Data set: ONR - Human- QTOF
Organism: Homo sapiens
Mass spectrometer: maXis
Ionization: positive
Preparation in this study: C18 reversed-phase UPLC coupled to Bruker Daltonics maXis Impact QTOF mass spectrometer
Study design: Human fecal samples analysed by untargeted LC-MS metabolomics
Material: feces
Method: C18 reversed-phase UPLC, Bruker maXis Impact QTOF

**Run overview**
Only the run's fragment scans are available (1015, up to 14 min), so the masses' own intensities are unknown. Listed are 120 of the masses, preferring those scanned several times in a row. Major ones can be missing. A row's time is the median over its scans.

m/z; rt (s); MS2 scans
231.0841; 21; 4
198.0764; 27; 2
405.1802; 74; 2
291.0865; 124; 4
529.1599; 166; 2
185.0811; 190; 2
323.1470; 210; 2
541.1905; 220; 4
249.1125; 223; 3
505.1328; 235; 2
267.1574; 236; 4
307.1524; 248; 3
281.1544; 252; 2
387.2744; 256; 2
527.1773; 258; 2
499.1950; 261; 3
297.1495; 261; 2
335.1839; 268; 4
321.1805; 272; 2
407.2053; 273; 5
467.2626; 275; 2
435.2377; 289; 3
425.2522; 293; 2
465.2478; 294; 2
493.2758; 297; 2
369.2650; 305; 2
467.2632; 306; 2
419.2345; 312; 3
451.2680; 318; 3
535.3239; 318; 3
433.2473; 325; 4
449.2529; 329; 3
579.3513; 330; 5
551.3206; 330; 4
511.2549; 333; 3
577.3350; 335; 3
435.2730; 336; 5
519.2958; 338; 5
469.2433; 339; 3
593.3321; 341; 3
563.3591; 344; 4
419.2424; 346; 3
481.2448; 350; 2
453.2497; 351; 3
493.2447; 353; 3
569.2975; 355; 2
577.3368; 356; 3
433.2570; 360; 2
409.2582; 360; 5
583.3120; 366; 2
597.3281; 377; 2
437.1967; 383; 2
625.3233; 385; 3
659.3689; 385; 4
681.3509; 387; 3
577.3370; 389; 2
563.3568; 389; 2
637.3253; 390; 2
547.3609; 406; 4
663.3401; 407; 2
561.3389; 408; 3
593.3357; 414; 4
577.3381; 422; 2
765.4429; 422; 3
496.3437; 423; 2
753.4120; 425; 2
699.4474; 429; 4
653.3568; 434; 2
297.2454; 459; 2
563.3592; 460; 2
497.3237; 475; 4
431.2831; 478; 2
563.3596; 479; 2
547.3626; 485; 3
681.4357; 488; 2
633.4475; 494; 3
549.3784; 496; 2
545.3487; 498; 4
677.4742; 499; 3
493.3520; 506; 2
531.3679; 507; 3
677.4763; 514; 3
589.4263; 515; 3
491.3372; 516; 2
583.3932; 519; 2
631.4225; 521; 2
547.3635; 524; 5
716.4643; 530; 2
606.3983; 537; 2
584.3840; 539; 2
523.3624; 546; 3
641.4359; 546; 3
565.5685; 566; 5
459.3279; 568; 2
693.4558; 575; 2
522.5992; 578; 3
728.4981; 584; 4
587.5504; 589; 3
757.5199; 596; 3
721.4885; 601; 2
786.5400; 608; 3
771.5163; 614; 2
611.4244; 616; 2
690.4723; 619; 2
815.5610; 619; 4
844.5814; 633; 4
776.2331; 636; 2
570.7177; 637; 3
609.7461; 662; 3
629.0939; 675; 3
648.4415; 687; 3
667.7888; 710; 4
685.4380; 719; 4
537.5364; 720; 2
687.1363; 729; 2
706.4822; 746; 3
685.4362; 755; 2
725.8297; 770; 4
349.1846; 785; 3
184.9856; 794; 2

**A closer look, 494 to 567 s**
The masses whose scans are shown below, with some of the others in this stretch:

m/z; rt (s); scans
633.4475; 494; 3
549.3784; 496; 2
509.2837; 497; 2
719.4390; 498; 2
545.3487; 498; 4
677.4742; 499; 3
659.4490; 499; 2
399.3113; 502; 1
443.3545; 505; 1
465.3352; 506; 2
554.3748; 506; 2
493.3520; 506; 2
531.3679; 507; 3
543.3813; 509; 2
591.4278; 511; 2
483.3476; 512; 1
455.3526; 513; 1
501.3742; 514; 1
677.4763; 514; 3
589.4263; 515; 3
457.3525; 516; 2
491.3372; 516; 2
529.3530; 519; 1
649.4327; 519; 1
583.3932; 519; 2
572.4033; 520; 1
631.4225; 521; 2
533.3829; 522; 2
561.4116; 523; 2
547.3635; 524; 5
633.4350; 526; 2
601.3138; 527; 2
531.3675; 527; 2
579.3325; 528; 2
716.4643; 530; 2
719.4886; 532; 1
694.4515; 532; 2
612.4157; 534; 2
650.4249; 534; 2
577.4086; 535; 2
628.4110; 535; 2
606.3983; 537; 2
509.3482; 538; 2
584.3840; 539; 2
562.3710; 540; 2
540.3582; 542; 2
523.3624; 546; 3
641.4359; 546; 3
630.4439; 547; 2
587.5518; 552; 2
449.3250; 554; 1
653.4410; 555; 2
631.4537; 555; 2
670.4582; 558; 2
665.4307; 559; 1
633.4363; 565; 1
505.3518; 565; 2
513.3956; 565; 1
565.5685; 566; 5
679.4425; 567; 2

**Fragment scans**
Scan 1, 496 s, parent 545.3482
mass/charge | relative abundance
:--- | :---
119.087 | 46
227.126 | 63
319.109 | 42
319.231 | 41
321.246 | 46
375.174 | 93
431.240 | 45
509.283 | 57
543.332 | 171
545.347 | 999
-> Ion formula probably C32H49O7+. This scan alone may not settle the call.
Peak formulas, by exact mass: 545.347: precursor; 431.240: C25H35O6+; 321.246: C20H33O3+; 319.231: C20H31O3+; 119.087: C9H11+

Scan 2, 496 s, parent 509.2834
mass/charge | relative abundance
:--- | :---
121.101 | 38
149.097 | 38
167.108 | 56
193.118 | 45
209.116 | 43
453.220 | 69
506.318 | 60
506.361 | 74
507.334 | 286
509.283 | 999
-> Ion formula probably C29H43NaO4P+. Another ion of the same compound would help confirm this.

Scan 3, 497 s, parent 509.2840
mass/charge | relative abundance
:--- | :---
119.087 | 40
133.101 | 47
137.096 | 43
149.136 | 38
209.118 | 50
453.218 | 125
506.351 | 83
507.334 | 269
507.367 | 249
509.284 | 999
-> Ion formula probably C29H43NaO4P+. Another ion of the same compound would help confirm this.

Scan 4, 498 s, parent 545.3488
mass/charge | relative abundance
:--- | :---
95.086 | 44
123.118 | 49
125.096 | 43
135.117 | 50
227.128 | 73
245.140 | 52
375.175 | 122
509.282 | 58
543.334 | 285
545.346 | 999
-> Ion formula probably C32H49O7+. This scan alone may not settle the call.

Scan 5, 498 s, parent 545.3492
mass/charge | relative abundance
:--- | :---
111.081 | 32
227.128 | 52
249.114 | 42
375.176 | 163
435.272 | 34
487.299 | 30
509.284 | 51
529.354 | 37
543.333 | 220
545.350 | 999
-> Ion formula probably C32H49O7+. This scan alone may not settle the call.

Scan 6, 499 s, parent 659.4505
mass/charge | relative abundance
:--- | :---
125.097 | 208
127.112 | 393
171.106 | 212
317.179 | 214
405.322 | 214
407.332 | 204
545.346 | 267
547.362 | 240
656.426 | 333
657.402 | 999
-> No confident formula. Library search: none.

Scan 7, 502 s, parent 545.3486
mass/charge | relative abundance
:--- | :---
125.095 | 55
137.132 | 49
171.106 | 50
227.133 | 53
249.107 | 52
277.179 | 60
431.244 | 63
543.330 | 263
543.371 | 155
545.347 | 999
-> Ion formula probably C30H50NaO7+. This scan alone may not settle the call.
Peak formulas, by exact mass: 545.347: precursor; 431.244: C23H36NaO6+

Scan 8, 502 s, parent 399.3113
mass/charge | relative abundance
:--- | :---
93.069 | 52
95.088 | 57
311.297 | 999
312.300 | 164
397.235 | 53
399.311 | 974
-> Tentative formulas, best first: C23H43O5+ 0.64; C24H39N4O+ 0.16. Top candidate: [M+H]+ of C23H42O5. Assuming C23H43O5+: assigned product ions: 311.297 C20H39O2+, 95.088 C7H11+, 93.069 C7H9+. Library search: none.

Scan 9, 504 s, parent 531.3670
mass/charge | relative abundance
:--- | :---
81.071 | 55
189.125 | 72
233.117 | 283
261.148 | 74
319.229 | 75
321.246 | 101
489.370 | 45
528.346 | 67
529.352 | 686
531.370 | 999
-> Ion formula probably C30H52NaO6+. This scan alone may not settle the call.

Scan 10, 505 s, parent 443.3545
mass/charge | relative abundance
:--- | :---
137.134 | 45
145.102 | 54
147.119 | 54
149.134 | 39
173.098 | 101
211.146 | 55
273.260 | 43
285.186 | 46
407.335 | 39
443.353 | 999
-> Ion formula probably C29H47O3+.
Structure candidates for C29H46O3 [M+H]+, most likely first: 7-dehydroporiferasterol peroxide, CCC(C=CC(C)C1CCC2C1(C)CCC1C23C=CC2(CC(O)CCC12C)OO3)C(C)C (14%); CC(=CC(C)C1CCC2C1(C)CCC1C23C=CC2(CC(O)CCC12C)OO3)C(C)C(C)C (5%); something else (81%)
Peak formulas, by exact mass: 443.353: precursor; 407.335: C29H43O+; 285.186: C19H25O2+; 273.260: C20H33+; 173.098: C12H13O+; 149.134: C11H17+; 147.119: C11H15+; 145.102: C11H13+; 137.134: C10H17+

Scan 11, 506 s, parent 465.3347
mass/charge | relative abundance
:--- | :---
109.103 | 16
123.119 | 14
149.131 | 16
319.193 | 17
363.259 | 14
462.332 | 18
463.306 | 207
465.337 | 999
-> Ion formula probably C29H46NaO3+. Another ion of the same compound would help confirm this.

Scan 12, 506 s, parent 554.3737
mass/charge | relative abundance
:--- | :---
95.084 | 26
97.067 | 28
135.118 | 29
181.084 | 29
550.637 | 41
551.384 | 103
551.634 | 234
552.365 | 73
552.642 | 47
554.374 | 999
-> Small ions: 135.118 C10H15+. No confident formula. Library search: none.

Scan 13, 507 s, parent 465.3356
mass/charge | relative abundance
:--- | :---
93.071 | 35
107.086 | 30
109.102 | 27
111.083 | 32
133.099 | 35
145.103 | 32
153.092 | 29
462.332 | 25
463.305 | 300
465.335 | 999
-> Ion formula probably C29H46NaO3+. Another ion of the same compound would help confirm this.

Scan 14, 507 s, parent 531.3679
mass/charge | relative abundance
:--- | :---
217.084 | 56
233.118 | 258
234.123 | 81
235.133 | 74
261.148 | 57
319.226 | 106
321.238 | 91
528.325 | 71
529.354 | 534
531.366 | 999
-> Ion formula probably C30H52NaO6+. This scan alone may not settle the call.
Peak formulas, by exact mass: 531.366: precursor; 321.238: C18H34NaO3+

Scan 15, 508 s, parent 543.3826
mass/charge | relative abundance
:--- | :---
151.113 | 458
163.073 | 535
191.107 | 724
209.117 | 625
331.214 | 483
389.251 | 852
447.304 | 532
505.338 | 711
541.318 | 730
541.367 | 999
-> No confident formula. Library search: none.

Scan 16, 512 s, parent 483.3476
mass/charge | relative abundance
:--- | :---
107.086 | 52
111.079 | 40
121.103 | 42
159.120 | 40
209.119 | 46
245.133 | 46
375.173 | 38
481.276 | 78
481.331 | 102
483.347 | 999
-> Ion formula probably C31H47O4+. This scan alone may not settle the call.
Peak formulas, by exact mass: 483.347: precursor; 245.133: C19H17+; 209.119: C12H17O3+; 121.103: C9H13+; 111.079: C7H11O+; 107.086: C8H11+

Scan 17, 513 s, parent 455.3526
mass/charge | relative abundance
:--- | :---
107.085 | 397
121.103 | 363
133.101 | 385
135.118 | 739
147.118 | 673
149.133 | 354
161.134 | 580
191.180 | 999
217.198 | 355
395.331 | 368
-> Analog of 4,5,9,9,13,20,20-heptamethyl-24-oxahexacyclo[17.3.2.0<1,18>.0<4,17>.0<5,14>.0< 8,13>]tetracos-10-yl acetate (CC(=O)OC1CCC2(C)C(CCC3(C)C2CCC2C4C5OCC4(CCC5(C)C)CCC23C)C1(C)C); mass difference -30.0470, -C2H6. That gives C30H46O3 ([M+H]+). The scaffold is a hypothesis.
Peak formulas, by exact mass: 395.331: C28H43O+; 217.198: C16H25+; 191.180: C14H23+; 161.134: C12H17+; 149.133: C11H17+; 147.118: C11H15+; 135.118: C10H15+; 133.101: C10H13+; 121.103: C9H13+; 107.085: C8H11+

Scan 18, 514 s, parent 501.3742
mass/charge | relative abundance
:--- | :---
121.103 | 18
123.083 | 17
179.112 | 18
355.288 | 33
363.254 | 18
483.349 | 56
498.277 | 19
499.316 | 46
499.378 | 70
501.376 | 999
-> Small ions: 121.103 C9H13+. No confident formula. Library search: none.

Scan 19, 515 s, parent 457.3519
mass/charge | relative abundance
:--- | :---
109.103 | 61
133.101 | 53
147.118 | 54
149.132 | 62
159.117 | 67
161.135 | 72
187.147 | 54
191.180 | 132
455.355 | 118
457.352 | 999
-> Ion formula probably C26H49O6+. Another ion of the same compound would help confirm this.
Peak formulas, by exact mass: 457.352: precursor; 191.180: C14H23+; 187.147: C14H19+; 161.135: C12H17+; 159.117: C12H15+; 149.132: C11H17+; 147.118: C11H15+; 133.101: C10H13+; 109.103: C8H13+

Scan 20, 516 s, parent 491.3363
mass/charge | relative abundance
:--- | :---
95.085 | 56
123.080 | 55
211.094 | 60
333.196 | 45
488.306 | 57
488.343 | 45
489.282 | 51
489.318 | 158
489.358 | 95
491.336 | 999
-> Ion formula probably C27H48NaO6+. This scan alone may not settle the call.

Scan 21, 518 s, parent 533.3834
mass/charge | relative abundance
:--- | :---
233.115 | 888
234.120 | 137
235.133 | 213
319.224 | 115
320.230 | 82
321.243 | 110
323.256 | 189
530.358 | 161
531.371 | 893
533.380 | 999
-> Ion formula probably C30H54NaO6+.
Peak formulas, by exact mass: 533.380: precursor; 233.115: C12H18NaO3+

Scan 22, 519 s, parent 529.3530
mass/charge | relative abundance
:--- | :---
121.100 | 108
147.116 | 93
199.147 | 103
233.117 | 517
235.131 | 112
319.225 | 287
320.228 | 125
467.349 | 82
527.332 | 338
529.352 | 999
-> Ion formula probably C30H50NaO6+. This scan alone may not settle the call.
Peak formulas, by exact mass: 529.352: precursor; 467.349: C29H48NaO3+

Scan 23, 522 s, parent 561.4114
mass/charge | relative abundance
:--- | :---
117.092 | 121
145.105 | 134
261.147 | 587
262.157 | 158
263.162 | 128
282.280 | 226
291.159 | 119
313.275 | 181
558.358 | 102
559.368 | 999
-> No confident formula. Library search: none.

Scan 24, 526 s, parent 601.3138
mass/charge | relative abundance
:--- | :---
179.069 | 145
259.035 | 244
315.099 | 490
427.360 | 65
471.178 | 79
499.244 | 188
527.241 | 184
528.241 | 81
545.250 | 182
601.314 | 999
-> C28H51NaO10P+; most likely C28H51O10P as [M+Na]+. No structure assigned.
Peak formulas, by exact mass: 601.314: precursor; 545.250: C24H43NaO10P+; 527.241: C24H41NaO9P+; 471.178: C20H33NaO9P+; 427.360: C27H48NaO2+

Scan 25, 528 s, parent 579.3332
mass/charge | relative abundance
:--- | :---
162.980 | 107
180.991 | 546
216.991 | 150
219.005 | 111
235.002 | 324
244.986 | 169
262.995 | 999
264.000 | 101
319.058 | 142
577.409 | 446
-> Comes out with scan 24, and the two masses fit one molecule, C28H51O10P, as [M+Na]+ there and [M+H]+ here. So this ion is probably C28H52O10P+.
Structure candidates for C28H51O10P [M+H]+, most likely first: CCCCOC(=O)CC(C(=O)OCCCC)P(=O)(OCCCC)C(CC(=O)OCCCC)C(=O)OCCCC (in silico) (13%); something else (87%)
Peak formulas, by exact mass: 244.986: C8H6O7P+; 219.005: C7H8O6P+; 216.991: C7H6O6P+; 180.991: C4H6O6P+; 162.980: C4H4O5P+

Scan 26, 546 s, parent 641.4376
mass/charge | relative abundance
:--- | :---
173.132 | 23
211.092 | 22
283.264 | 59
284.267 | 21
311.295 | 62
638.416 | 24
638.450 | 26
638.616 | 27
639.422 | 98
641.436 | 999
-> No confident formula. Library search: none.

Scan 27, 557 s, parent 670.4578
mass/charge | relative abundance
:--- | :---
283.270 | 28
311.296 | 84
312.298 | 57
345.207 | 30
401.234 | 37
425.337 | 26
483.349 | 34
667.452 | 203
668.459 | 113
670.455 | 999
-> No confident formula. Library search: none.

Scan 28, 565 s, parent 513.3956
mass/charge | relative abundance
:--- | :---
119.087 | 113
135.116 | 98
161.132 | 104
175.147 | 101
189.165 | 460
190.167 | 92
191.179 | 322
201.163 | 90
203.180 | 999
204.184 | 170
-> Ion formula C33H53O4+; adduct and structure open. Class: Prenol lipids.
Peak formulas, by exact mass: 203.180: C15H23+; 201.163: C15H21+; 191.179: C14H23+; 189.165: C14H21+; 175.147: C13H19+; 161.132: C12H17+; 135.116: C10H15+; 119.087: C9H11+

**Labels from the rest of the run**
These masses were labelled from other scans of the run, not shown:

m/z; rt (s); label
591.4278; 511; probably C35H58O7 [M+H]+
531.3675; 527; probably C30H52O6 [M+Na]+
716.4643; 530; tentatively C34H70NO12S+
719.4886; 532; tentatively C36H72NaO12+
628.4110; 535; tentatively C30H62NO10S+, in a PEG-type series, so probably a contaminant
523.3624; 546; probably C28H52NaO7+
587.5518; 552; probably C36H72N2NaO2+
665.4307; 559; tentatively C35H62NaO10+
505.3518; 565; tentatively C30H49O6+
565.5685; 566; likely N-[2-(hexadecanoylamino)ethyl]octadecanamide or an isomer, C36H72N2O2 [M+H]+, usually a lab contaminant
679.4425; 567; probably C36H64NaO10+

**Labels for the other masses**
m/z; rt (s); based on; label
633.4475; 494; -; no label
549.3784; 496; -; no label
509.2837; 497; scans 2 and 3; tentatively C29H43NaO4P+
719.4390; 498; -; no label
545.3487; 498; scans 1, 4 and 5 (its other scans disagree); tentatively C32H49O7+
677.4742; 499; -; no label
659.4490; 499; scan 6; no label
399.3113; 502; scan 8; no label
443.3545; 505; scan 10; tentatively C29H47O3+
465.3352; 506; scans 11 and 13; tentatively C29H46NaO3+
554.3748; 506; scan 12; no label
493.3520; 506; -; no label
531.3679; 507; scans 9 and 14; tentatively C30H52NaO6+
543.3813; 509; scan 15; no label
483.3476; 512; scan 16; tentatively C31H47O4+
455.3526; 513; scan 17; probably C30H46O3 [M+H]+
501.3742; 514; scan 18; no label
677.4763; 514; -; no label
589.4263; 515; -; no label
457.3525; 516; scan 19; tentatively C26H49O6+
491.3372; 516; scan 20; tentatively C27H48NaO6+
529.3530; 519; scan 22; tentatively C30H50NaO6+
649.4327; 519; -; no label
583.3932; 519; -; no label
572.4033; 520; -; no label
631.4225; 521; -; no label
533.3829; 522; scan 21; tentatively C30H54NaO6+
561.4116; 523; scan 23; no label
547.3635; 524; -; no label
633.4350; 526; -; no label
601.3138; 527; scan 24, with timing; probably [M+Na]+ of the molecule that gives 579.3325 (C28H51O10P)
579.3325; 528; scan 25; probably C28H51O10P [M+H]+
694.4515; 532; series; likely an ethoxylated polymer, one of a series 44.026 Da apart in neutral mass
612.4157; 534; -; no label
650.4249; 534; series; likely an ethoxylated polymer, one of a series 44.026 Da apart in neutral mass
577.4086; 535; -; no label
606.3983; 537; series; likely an ethoxylated polymer, one of a series 44.026 Da apart in neutral mass
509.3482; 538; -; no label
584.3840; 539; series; likely an ethoxylated polymer, one of a series 44.026 Da apart in neutral mass
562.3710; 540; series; likely an ethoxylated polymer, one of a series 44.026 Da apart in neutral mass
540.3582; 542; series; likely an ethoxylated polymer, one of a series 44.026 Da apart in neutral mass
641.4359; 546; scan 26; no label
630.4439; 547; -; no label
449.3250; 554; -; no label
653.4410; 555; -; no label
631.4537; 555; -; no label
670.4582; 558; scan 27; no label
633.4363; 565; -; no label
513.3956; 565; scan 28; C33H53O4+

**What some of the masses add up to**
- At 528 s, 2 masses probably come from one molecule, C28H51O10P: 579.3325 [M+H]+ and 601.3138 [M+Na]+.